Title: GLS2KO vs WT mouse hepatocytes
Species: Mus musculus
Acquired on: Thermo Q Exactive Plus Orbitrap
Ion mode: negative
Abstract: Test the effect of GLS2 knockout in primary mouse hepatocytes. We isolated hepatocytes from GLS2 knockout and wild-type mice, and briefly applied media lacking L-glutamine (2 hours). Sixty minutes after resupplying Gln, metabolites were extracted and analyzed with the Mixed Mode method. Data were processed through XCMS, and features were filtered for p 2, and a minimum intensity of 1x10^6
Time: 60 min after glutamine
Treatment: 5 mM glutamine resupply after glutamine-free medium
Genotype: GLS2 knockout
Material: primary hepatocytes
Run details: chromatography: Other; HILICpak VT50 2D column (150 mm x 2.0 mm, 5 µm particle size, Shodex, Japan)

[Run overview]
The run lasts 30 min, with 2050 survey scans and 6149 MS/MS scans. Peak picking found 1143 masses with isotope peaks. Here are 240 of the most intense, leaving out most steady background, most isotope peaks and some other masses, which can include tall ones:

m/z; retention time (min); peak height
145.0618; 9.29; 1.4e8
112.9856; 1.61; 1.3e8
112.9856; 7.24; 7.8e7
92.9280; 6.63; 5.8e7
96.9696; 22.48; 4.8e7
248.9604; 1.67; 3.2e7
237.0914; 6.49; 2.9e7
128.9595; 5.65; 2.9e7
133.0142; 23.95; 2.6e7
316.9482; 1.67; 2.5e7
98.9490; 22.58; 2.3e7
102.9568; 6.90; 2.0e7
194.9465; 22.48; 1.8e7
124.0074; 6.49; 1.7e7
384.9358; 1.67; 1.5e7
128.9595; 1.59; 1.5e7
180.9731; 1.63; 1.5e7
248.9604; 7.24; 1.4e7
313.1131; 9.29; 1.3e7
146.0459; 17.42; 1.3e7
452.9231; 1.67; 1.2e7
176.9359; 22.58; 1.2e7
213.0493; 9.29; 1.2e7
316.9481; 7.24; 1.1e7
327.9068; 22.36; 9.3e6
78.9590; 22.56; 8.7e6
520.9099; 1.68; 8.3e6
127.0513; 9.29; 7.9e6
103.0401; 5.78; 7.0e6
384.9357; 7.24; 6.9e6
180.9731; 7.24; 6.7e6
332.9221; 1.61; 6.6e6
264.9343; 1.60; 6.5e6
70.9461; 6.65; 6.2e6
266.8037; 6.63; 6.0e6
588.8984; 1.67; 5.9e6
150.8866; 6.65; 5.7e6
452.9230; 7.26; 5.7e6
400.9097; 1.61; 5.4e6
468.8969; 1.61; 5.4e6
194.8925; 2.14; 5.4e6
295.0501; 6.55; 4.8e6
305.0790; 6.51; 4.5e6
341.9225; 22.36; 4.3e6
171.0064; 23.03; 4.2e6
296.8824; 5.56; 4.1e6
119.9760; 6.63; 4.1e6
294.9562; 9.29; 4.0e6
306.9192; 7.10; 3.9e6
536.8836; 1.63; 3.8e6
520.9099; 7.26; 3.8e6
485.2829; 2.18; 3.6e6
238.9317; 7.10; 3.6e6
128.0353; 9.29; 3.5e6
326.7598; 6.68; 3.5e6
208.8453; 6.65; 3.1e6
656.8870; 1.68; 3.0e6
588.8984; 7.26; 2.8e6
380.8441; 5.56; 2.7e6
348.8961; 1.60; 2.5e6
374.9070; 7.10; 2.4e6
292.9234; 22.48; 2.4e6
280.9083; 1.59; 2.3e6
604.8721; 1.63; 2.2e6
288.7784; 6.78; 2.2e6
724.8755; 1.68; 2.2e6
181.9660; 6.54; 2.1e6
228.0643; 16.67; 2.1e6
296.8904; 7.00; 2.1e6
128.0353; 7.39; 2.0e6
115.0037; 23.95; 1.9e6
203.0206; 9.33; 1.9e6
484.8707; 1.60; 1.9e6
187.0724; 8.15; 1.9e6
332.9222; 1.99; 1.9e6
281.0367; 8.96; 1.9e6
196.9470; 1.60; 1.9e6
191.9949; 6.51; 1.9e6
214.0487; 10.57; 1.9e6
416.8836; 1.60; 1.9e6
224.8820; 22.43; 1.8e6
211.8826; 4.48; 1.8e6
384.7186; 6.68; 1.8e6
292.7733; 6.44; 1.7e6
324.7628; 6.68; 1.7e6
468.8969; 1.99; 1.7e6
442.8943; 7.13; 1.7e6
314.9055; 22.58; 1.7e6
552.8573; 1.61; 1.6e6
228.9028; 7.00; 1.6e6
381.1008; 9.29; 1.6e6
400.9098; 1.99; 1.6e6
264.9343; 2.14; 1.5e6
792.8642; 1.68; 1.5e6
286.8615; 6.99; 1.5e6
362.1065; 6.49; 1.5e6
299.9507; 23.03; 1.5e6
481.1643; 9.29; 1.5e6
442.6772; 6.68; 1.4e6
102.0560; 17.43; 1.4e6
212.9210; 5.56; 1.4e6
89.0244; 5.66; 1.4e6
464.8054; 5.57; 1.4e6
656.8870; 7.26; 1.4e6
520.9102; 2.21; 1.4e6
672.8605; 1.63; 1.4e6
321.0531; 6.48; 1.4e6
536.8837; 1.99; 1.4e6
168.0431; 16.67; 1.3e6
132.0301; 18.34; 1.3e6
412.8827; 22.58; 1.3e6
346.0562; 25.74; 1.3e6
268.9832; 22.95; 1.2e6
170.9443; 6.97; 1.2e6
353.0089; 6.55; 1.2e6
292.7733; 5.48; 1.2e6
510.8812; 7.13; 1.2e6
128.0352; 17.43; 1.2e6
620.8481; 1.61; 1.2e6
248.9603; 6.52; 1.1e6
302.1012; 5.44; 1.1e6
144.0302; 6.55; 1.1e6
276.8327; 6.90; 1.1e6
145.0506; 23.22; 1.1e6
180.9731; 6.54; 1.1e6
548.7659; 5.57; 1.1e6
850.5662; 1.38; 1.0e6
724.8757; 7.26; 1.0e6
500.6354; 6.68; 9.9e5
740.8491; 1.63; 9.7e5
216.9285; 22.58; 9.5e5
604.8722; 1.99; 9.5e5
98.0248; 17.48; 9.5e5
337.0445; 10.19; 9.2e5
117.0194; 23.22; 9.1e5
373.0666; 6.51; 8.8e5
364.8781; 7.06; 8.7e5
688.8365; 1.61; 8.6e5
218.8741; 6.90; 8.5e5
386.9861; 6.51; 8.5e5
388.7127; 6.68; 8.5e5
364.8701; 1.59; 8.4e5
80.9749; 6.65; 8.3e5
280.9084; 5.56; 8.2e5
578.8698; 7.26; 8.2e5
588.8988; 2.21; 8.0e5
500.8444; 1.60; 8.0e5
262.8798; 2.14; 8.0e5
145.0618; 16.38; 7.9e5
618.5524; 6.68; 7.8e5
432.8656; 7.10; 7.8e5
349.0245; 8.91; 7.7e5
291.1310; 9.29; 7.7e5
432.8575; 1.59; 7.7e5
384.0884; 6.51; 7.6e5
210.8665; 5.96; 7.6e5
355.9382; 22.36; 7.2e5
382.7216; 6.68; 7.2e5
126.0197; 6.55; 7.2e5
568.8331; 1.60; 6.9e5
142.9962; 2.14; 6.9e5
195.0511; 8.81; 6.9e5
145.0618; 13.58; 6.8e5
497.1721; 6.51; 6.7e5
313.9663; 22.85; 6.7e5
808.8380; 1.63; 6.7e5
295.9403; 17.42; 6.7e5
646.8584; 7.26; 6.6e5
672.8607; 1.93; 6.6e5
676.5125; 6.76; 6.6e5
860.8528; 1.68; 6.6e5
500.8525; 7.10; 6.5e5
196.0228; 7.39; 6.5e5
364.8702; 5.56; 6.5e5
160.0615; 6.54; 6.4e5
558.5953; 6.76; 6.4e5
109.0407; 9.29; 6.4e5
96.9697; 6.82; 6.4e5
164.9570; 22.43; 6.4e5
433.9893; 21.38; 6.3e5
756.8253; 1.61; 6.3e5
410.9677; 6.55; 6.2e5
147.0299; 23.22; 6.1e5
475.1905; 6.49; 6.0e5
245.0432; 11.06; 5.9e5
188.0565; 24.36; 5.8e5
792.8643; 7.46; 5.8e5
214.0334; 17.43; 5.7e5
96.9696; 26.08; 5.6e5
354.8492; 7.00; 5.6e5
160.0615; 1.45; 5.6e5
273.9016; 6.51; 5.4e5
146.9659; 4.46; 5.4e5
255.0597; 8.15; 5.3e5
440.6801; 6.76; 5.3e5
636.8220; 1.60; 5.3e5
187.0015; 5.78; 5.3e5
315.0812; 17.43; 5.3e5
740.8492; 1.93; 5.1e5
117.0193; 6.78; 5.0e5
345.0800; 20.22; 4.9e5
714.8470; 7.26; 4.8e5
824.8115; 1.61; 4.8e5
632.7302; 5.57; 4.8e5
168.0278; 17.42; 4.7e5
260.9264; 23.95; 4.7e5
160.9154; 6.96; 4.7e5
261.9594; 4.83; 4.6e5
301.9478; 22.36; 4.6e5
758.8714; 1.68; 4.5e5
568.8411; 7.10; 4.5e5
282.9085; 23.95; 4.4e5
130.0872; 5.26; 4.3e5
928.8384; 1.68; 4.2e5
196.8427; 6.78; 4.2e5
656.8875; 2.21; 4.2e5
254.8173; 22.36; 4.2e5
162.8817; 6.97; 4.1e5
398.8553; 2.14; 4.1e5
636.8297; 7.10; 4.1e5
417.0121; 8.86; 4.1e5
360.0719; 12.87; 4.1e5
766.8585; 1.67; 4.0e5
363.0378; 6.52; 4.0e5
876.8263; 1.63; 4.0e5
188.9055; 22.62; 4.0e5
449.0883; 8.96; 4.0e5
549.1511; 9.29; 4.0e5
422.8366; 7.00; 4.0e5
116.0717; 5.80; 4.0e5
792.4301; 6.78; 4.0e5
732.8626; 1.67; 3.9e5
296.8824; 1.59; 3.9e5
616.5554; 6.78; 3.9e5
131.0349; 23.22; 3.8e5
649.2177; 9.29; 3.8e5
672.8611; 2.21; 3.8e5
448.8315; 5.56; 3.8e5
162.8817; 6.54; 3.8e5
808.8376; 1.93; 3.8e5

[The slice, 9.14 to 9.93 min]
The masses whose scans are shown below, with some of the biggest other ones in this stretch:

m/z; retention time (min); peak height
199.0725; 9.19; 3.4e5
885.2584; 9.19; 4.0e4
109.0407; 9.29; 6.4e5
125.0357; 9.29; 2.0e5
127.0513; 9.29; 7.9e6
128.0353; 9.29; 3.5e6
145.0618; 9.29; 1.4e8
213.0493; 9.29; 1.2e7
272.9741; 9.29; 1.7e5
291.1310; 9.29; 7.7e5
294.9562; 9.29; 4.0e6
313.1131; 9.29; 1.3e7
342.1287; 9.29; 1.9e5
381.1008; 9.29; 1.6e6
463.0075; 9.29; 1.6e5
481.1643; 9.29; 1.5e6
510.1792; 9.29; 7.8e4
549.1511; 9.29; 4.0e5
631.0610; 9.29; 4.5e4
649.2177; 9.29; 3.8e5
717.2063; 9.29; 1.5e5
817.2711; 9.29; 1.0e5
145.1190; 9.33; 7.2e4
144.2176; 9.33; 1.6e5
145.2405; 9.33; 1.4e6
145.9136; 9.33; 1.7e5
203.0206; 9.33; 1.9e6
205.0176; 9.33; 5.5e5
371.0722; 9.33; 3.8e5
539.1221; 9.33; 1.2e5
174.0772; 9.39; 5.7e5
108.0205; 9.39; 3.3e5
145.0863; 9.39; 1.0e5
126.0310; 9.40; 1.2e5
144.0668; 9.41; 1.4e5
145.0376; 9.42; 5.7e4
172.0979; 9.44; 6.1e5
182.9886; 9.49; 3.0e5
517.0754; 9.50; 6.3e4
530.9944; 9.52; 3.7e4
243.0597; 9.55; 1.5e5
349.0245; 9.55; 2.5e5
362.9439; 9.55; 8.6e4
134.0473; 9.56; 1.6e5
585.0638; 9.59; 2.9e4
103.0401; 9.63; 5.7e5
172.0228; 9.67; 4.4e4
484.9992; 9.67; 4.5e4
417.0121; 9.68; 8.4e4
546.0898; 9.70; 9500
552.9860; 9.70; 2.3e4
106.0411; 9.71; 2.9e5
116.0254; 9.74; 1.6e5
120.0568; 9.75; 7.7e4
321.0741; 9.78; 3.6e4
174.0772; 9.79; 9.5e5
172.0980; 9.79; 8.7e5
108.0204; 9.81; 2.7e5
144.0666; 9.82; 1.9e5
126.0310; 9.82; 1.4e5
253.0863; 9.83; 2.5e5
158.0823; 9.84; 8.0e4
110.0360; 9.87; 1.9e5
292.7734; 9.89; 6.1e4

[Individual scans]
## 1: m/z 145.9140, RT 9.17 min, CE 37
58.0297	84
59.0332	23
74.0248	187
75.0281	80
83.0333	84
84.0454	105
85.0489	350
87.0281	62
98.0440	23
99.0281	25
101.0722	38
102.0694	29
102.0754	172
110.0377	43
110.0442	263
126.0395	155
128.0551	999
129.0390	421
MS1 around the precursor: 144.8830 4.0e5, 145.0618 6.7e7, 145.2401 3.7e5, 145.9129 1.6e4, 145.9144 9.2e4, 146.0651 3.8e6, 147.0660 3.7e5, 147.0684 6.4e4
No formula scored well. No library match. The spectrum may be mixed.

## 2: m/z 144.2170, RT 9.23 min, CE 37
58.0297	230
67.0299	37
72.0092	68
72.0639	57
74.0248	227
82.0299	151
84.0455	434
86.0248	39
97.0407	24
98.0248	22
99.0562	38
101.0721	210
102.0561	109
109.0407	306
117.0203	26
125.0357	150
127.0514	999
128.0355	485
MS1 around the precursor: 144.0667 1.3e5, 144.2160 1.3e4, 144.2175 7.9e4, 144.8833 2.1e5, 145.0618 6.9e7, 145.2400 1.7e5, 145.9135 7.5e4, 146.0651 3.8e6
No formula scored well. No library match. The spectrum may be mixed.

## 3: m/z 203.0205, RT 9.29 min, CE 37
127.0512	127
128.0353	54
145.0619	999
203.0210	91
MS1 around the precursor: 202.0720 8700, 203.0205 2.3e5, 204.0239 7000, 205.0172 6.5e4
No formula scored well. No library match.

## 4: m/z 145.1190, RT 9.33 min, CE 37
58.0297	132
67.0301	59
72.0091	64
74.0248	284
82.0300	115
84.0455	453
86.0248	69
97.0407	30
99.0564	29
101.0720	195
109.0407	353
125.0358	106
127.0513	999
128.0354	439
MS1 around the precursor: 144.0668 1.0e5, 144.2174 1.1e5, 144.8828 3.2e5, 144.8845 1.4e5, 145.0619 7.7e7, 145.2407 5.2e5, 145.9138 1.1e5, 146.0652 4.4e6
No formula scored well. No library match. The spectrum may be mixed.

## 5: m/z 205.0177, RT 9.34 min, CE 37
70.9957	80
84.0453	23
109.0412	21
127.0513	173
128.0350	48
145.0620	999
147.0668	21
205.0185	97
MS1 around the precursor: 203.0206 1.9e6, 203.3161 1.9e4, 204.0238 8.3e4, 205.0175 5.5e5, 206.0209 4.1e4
No formula scored well. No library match.

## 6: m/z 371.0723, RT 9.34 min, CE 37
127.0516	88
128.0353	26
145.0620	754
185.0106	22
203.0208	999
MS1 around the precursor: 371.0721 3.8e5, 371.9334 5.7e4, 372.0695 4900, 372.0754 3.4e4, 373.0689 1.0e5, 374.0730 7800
No formula scored well. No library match.

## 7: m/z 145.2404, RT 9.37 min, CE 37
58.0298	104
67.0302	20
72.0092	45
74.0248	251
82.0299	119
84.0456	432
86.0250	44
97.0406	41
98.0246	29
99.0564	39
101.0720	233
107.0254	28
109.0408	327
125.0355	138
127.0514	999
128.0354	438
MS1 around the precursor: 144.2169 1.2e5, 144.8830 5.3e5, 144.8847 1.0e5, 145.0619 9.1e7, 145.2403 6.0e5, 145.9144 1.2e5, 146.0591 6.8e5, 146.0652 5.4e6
No formula scored well. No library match. The spectrum may be mixed.

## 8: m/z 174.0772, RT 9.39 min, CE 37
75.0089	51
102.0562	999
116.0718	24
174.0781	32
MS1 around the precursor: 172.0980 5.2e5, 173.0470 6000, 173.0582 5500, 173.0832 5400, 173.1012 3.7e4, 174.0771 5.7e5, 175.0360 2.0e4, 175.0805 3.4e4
C7H12NO4-; most likely C7H13NO4 as [M-H]-. No structure assigned. Class: Carboxylic acids and derivatives.
Peak assignments: 174.0781 precursor; 102.0562 C4H8NO2- loss of C3H4O2; 75.0089 C2H3O3- loss of C5H9NO

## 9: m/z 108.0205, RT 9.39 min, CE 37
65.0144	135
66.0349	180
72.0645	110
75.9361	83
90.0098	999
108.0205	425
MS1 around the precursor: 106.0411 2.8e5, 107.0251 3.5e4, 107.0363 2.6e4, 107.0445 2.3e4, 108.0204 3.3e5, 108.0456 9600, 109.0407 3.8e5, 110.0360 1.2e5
C4H2N3O-; most likely C4H3N3O as [M-H]-. No structure assigned.
Ranked candidates for C4H3N3O [M-H]-: 2-[amino(hydroxy)methylidene]propanedinitrile, N#CC(C#N)=C(N)O 0.20; N#CCC(C#N)=NO (in silico) 0.11; 2-[(hydroxyamino)methylidene]propanedinitrile, N#CC(C#N)=CNO 0.07; not listed 0.62
Peak assignments: 108.0205 precursor; 90.0098 C4N3- loss of H2O; 65.0144 C3HN2- loss of HNCO

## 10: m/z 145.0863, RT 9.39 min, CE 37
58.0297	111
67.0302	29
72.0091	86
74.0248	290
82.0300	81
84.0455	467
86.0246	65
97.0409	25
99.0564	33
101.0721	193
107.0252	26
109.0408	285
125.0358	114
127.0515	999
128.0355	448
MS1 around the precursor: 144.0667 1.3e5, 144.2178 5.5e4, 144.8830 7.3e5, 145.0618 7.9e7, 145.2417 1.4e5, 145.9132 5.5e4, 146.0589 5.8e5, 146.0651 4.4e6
No formula scored well. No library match. The spectrum may be mixed.

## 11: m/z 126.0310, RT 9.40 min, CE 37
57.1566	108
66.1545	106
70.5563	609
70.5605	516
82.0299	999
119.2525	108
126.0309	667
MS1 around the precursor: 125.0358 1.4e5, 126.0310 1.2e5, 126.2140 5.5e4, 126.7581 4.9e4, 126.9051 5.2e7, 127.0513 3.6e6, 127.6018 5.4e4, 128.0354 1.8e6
Ion formula C4H4N3O2-; adduct and structure open. This ion alone may not settle the call. The spectrum may be mixed.

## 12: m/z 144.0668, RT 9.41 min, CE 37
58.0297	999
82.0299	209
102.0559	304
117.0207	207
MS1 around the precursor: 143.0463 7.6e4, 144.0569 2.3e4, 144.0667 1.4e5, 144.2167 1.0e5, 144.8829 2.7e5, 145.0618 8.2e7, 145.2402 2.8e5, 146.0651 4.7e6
C6H10NO3-; most likely C6H11NO3 as [M-H]-. No structure assigned. Class: Carboxylic acids and derivatives.
Ranked candidates for C6H11NO3 [M-H]-: 4-acetamidobutanoate, CC(=O)NCCCC(=O)O 0.31; 3-acetamidobutanoic acid, CC(=O)NC(C)CC(=O)O 0.12; 2-acetamidobutanoic acid, CCC(NC(C)=O)C(=O)O 0.06; not listed 0.51
Peak assignments: 102.0559 C4H8NO2- loss of C2H2O; 82.0299 C4H4NO- loss of C2H6O2; 58.0297 C2H4NO- loss of C4H6O2

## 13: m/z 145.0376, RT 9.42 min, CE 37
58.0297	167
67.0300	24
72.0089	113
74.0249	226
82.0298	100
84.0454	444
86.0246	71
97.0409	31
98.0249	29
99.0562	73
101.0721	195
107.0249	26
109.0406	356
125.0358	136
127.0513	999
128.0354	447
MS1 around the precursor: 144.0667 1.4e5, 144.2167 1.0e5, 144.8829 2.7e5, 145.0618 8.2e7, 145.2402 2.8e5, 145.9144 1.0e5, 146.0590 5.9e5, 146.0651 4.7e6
No formula scored well. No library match. The spectrum may be mixed.

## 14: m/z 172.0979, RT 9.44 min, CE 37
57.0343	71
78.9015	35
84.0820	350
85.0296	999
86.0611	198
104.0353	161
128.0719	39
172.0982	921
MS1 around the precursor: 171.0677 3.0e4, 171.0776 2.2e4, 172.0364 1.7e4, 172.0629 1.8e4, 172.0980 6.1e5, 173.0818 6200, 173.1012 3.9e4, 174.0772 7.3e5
C8H14NO3-; most likely C8H15NO3 as [M-H]-. No structure assigned.
Ranked candidates for C8H15NO3 [M-H]-: CC(C)(C(=O)O)N1CCOCC1 0.33; not listed 0.67
Peak assignments: 172.0982 precursor; 104.0353 C3H6NO3- loss of C5H8; 86.0611 C4H8NO- loss of C4H6O2; 85.0296 C4H5O2- loss of C4H9NO; 84.0820 C5H10N- loss of C3H4O3; 57.0343 C3H5O- loss of C5H9NO2

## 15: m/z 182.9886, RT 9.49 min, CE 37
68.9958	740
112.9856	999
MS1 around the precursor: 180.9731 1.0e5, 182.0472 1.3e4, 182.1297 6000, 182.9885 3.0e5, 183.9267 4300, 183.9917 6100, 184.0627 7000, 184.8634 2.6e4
Ion formula C3HF6O2-; adduct and structure open.
Peak assignments: 112.9856 C2F3O2- loss of CHF3; 68.9958 CF3- loss of C2HF3O2

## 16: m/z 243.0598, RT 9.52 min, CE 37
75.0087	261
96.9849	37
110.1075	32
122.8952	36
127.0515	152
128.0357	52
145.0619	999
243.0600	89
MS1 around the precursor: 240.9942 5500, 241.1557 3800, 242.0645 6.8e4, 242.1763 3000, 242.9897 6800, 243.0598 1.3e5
No formula scored well. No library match.

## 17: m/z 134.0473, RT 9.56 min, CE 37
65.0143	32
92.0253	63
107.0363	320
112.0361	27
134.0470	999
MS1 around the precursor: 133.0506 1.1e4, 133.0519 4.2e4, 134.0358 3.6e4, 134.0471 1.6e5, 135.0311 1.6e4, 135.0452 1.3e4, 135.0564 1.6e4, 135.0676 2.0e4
Ion formula C5H4N5-; adduct and structure open.
Peak assignments: 134.0470 precursor; 107.0363 C4H3N4- loss of HCN; 92.0253 C4H2N3- loss of CH2N2; 65.0143 C3HN2- loss of C2H3N3

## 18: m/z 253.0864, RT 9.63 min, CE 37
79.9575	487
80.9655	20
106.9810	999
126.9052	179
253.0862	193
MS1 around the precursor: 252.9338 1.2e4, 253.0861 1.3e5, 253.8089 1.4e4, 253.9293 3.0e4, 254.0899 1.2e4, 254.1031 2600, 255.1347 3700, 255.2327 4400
Best ion formula, uncertain: C8H17N2O5S-.
Peak assignments: 253.0862 precursor; 106.9810 C2H3O3S- loss of C6H14N2O2

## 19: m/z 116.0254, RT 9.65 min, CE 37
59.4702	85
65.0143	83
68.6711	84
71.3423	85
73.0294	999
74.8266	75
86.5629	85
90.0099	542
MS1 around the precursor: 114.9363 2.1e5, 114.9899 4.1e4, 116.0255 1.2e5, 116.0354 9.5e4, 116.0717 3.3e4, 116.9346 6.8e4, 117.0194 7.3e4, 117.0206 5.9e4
Best ion formula, uncertain: C6H2N3-. Some main peaks are unassigned, so the spectrum may be mixed. The spectrum may be mixed.

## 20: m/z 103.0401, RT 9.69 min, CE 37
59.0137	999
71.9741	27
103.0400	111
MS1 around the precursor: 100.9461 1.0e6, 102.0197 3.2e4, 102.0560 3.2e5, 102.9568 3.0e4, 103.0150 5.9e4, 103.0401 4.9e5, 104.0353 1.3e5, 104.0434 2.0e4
Ion formula C4H7O3-; adduct and structure open.
Peak assignments: 103.0400 precursor; 59.0137 C2H3O2- loss of C2H4O

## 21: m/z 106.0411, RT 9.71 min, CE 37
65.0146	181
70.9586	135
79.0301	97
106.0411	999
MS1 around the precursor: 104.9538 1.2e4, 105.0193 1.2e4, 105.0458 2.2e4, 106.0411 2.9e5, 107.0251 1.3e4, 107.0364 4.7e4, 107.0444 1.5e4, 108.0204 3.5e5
C5H4N3-; most likely C5H5N3 as [M-H]-. No structure assigned.
Ranked candidates for C5H5N3 [M-H]-: 5H-imidazo[1,2-b]pyrazole, c1cn2[nH]ccc2n1 0.07; 3-methyl-1,2,4-triazacyclohepta-2,4,6,7-tetraene, CC1=NN=C=CC=N1 0.05; 5-methyl-1H-pyrazole-3-carbonitrile, Cc1cc(C#N)n[nH]1 0.04; not listed 0.84
Peak assignments: 106.0411 precursor; 79.0301 C4H3N2- loss of HCN; 65.0146 C3HN2- loss of C2H3N

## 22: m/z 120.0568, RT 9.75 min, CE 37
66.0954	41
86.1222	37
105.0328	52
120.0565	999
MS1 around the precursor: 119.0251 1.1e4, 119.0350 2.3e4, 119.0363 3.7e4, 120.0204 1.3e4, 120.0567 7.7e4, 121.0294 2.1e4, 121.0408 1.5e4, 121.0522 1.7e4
C6H6N3-; most likely C6H7N3 as [M-H]-. No structure assigned.

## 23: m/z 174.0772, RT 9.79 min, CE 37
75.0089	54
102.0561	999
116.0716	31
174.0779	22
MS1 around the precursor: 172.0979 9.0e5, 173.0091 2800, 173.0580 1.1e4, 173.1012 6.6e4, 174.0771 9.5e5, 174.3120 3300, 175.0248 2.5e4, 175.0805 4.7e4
C7H12NO4-; most likely C7H13NO4 as [M-H]-. No structure assigned. Class: Carboxylic acids and derivatives.
Peak assignments: 174.0779 precursor; 102.0561 C4H8NO2- loss of C3H4O2; 75.0089 C2H3O3- loss of C5H9NO

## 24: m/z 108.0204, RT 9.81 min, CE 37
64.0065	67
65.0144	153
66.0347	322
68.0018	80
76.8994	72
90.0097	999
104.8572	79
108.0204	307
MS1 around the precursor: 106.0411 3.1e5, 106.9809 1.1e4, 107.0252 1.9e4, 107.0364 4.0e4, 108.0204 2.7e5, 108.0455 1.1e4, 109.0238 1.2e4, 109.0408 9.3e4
C4H2N3O-; most likely C4H3N3O as [M-H]-. No structure assigned.
Ranked candidates for C4H3N3O [M-H]-: 2-[amino(hydroxy)methylidene]propanedinitrile, N#CC(C#N)=C(N)O 0.20; N#CCC(C#N)=NO (in silico) 0.11; 2-[(hydroxyamino)methylidene]propanedinitrile, N#CC(C#N)=CNO 0.07; not listed 0.62
Peak assignments: 108.0204 precursor; 90.0097 C4N3- loss of H2O; 65.0144 C3HN2- loss of HNCO

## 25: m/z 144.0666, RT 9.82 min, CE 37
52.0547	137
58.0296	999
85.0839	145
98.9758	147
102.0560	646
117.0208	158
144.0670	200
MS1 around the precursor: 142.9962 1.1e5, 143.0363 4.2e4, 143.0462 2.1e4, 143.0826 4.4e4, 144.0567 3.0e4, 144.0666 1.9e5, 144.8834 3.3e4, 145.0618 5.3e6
C6H10NO3-; most likely C6H11NO3 as [M-H]-. No structure assigned. Class: Carboxylic acids and derivatives.
Ranked candidates for C6H11NO3 [M-H]-: 4-acetamidobutanoate, CC(=O)NCCCC(=O)O 0.30; 3-acetamidobutanoic acid, CC(=O)NC(C)CC(=O)O 0.12; 2-acetamidobutanoic acid, CCC(NC(C)=O)C(=O)O 0.06; not listed 0.52
Peak assignments: 144.0670 precursor; 102.0560 C4H8NO2- loss of C2H2O; 58.0296 C2H4NO- loss of C4H6O2

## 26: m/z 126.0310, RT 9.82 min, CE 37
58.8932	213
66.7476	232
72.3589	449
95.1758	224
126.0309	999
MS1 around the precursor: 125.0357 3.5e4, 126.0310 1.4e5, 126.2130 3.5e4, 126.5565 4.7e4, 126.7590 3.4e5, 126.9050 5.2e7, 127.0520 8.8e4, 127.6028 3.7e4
Best ion formula, uncertain: C4H4N3O2-. This ion alone may not settle the call. The spectrum may be mixed.

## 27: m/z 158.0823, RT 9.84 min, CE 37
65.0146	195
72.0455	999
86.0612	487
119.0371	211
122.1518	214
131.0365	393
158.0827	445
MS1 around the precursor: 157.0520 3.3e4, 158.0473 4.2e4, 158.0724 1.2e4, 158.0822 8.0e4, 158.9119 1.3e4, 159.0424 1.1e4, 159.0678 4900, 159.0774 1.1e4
C7H12NO3-; most likely C7H13NO3 as [M-H]-. No structure assigned.
Peak assignments: 158.0827 precursor; 86.0612 C4H8NO- loss of C3H4O2; 72.0455 C3H6NO- loss of C4H6O2

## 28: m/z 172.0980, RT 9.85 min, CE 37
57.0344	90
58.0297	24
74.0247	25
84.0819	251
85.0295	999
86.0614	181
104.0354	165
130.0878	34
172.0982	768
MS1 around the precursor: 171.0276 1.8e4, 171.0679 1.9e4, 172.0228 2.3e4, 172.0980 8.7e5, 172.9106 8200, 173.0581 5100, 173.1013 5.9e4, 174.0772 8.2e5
C8H14NO3-; most likely C8H15NO3 as [M-H]-. No structure assigned.
Ranked candidates for C8H15NO3 [M-H]-: CC(C)(C(=O)O)N1CCOCC1 0.33; not listed 0.67
Peak assignments: 172.0982 precursor; 104.0354 C3H6NO3- loss of C5H8; 86.0614 C4H8NO- loss of C4H6O2; 85.0295 C4H5O2- loss of C4H9NO; 84.0819 C5H10N- loss of C3H4O3; 57.0344 C3H5O- loss of C5H9NO2

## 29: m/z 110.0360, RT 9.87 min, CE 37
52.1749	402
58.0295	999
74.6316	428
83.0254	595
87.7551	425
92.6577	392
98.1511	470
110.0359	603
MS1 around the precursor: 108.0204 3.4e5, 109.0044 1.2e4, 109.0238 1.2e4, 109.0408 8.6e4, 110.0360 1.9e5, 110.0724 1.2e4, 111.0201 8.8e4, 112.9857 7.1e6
C4H4N3O-; most likely C4H5N3O as [M-H]-. No structure assigned.

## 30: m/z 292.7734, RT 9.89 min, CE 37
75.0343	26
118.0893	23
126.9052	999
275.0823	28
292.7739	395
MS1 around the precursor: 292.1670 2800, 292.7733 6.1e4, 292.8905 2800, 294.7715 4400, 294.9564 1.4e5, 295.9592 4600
Reads as inorganic or metal-containing ion.

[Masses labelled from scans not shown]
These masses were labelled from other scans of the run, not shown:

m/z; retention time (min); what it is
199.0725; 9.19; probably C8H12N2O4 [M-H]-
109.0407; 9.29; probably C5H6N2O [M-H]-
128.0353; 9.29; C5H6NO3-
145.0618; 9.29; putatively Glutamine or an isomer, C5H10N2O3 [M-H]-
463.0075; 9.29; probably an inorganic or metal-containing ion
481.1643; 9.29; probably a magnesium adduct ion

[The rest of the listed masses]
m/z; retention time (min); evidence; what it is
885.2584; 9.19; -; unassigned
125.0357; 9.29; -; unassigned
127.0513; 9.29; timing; probably [M-H-H2O]- of the molecule that gives 145.0618 (putatively Glutamine or an isomer)
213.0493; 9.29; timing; probably [M-H+HCOONa]- of the molecule that gives 145.0618 (putatively Glutamine or an isomer)
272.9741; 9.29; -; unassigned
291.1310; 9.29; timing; probably [2M-H]- of the molecule that gives 145.0618 (putatively Glutamine or an isomer)
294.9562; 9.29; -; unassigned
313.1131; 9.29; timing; probably [2M+Na-2H]- of the molecule that gives 145.0618 (putatively Glutamine or an isomer)
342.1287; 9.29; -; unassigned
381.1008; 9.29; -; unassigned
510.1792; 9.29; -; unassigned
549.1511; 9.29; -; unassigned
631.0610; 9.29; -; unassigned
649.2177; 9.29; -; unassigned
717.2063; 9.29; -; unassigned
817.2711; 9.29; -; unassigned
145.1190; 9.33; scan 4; unassigned
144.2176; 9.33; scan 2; unassigned
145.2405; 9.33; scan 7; unassigned
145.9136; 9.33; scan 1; unassigned
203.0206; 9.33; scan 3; unassigned
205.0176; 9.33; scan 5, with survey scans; probably an isotope peak of 203.0206
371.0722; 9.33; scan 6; unassigned
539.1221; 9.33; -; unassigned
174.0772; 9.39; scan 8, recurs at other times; probably C7H13NO4 [M-H]- (perhaps background, or a peak's tail)
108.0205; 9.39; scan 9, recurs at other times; probably C4H3N3O [M-H]- (perhaps background, or a peak's tail)
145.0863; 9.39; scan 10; unassigned
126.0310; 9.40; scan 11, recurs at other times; probably C4H4N3O2- (the spectrum may be mixed) (perhaps background, or a peak's tail)
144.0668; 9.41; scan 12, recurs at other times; probably C6H11NO3 [M-H]- (perhaps background, or a peak's tail)
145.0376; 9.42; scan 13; unassigned
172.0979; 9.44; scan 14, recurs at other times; probably C8H15NO3 [M-H]- (perhaps background, or a peak's tail)
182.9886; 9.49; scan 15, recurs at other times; C3HF6O2- (perhaps background, or a peak's tail)
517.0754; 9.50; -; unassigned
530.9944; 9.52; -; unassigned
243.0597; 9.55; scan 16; unassigned
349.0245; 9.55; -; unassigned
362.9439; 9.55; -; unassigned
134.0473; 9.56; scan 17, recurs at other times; C5H4N5- (perhaps background, or a peak's tail)
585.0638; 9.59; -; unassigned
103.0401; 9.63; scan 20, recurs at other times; C4H7O3- (perhaps background, or a peak's tail)
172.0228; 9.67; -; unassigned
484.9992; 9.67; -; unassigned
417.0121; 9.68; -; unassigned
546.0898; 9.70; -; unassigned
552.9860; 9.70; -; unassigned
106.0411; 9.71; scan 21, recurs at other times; probably C5H5N3 [M-H]- (perhaps background, or a peak's tail)
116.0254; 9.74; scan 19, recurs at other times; tentatively C6H2N3- (the spectrum may be mixed) (perhaps background, or a peak's tail)
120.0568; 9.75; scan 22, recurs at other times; probably C6H7N3 [M-H]- (perhaps background, or a peak's tail)
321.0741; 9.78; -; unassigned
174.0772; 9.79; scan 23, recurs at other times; probably C7H13NO4 [M-H]- (perhaps background, or a peak's tail)
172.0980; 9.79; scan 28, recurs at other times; probably C8H15NO3 [M-H]- (perhaps background, or a peak's tail)
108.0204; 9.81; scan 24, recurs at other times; probably C4H3N3O [M-H]- (perhaps background, or a peak's tail)
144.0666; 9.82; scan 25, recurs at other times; probably C6H11NO3 [M-H]- (perhaps background, or a peak's tail)
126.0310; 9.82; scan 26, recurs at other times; tentatively C4H4N3O2- (the spectrum may be mixed) (perhaps background, or a peak's tail)
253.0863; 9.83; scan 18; tentatively C8H17N2O5S-
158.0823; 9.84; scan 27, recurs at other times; probably C7H13NO3 [M-H]- (perhaps background, or a peak's tail)
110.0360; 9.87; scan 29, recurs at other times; probably C4H5N3O [M-H]- (perhaps background, or a peak's tail)
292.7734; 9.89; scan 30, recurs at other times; probably an inorganic or metal-containing ion (perhaps background, or a peak's tail)

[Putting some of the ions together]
- At 9.29 min, 5 masses probably come from one molecule, putatively Glutamine or an isomer (C5H10N2O3): 145.0618 [M-H]-, 213.0493 [M-H+HCOONa]-, 127.0513 [M-H-H2O]-, 291.1310 [2M-H]- and 313.1131 [2M+Na-2H]-.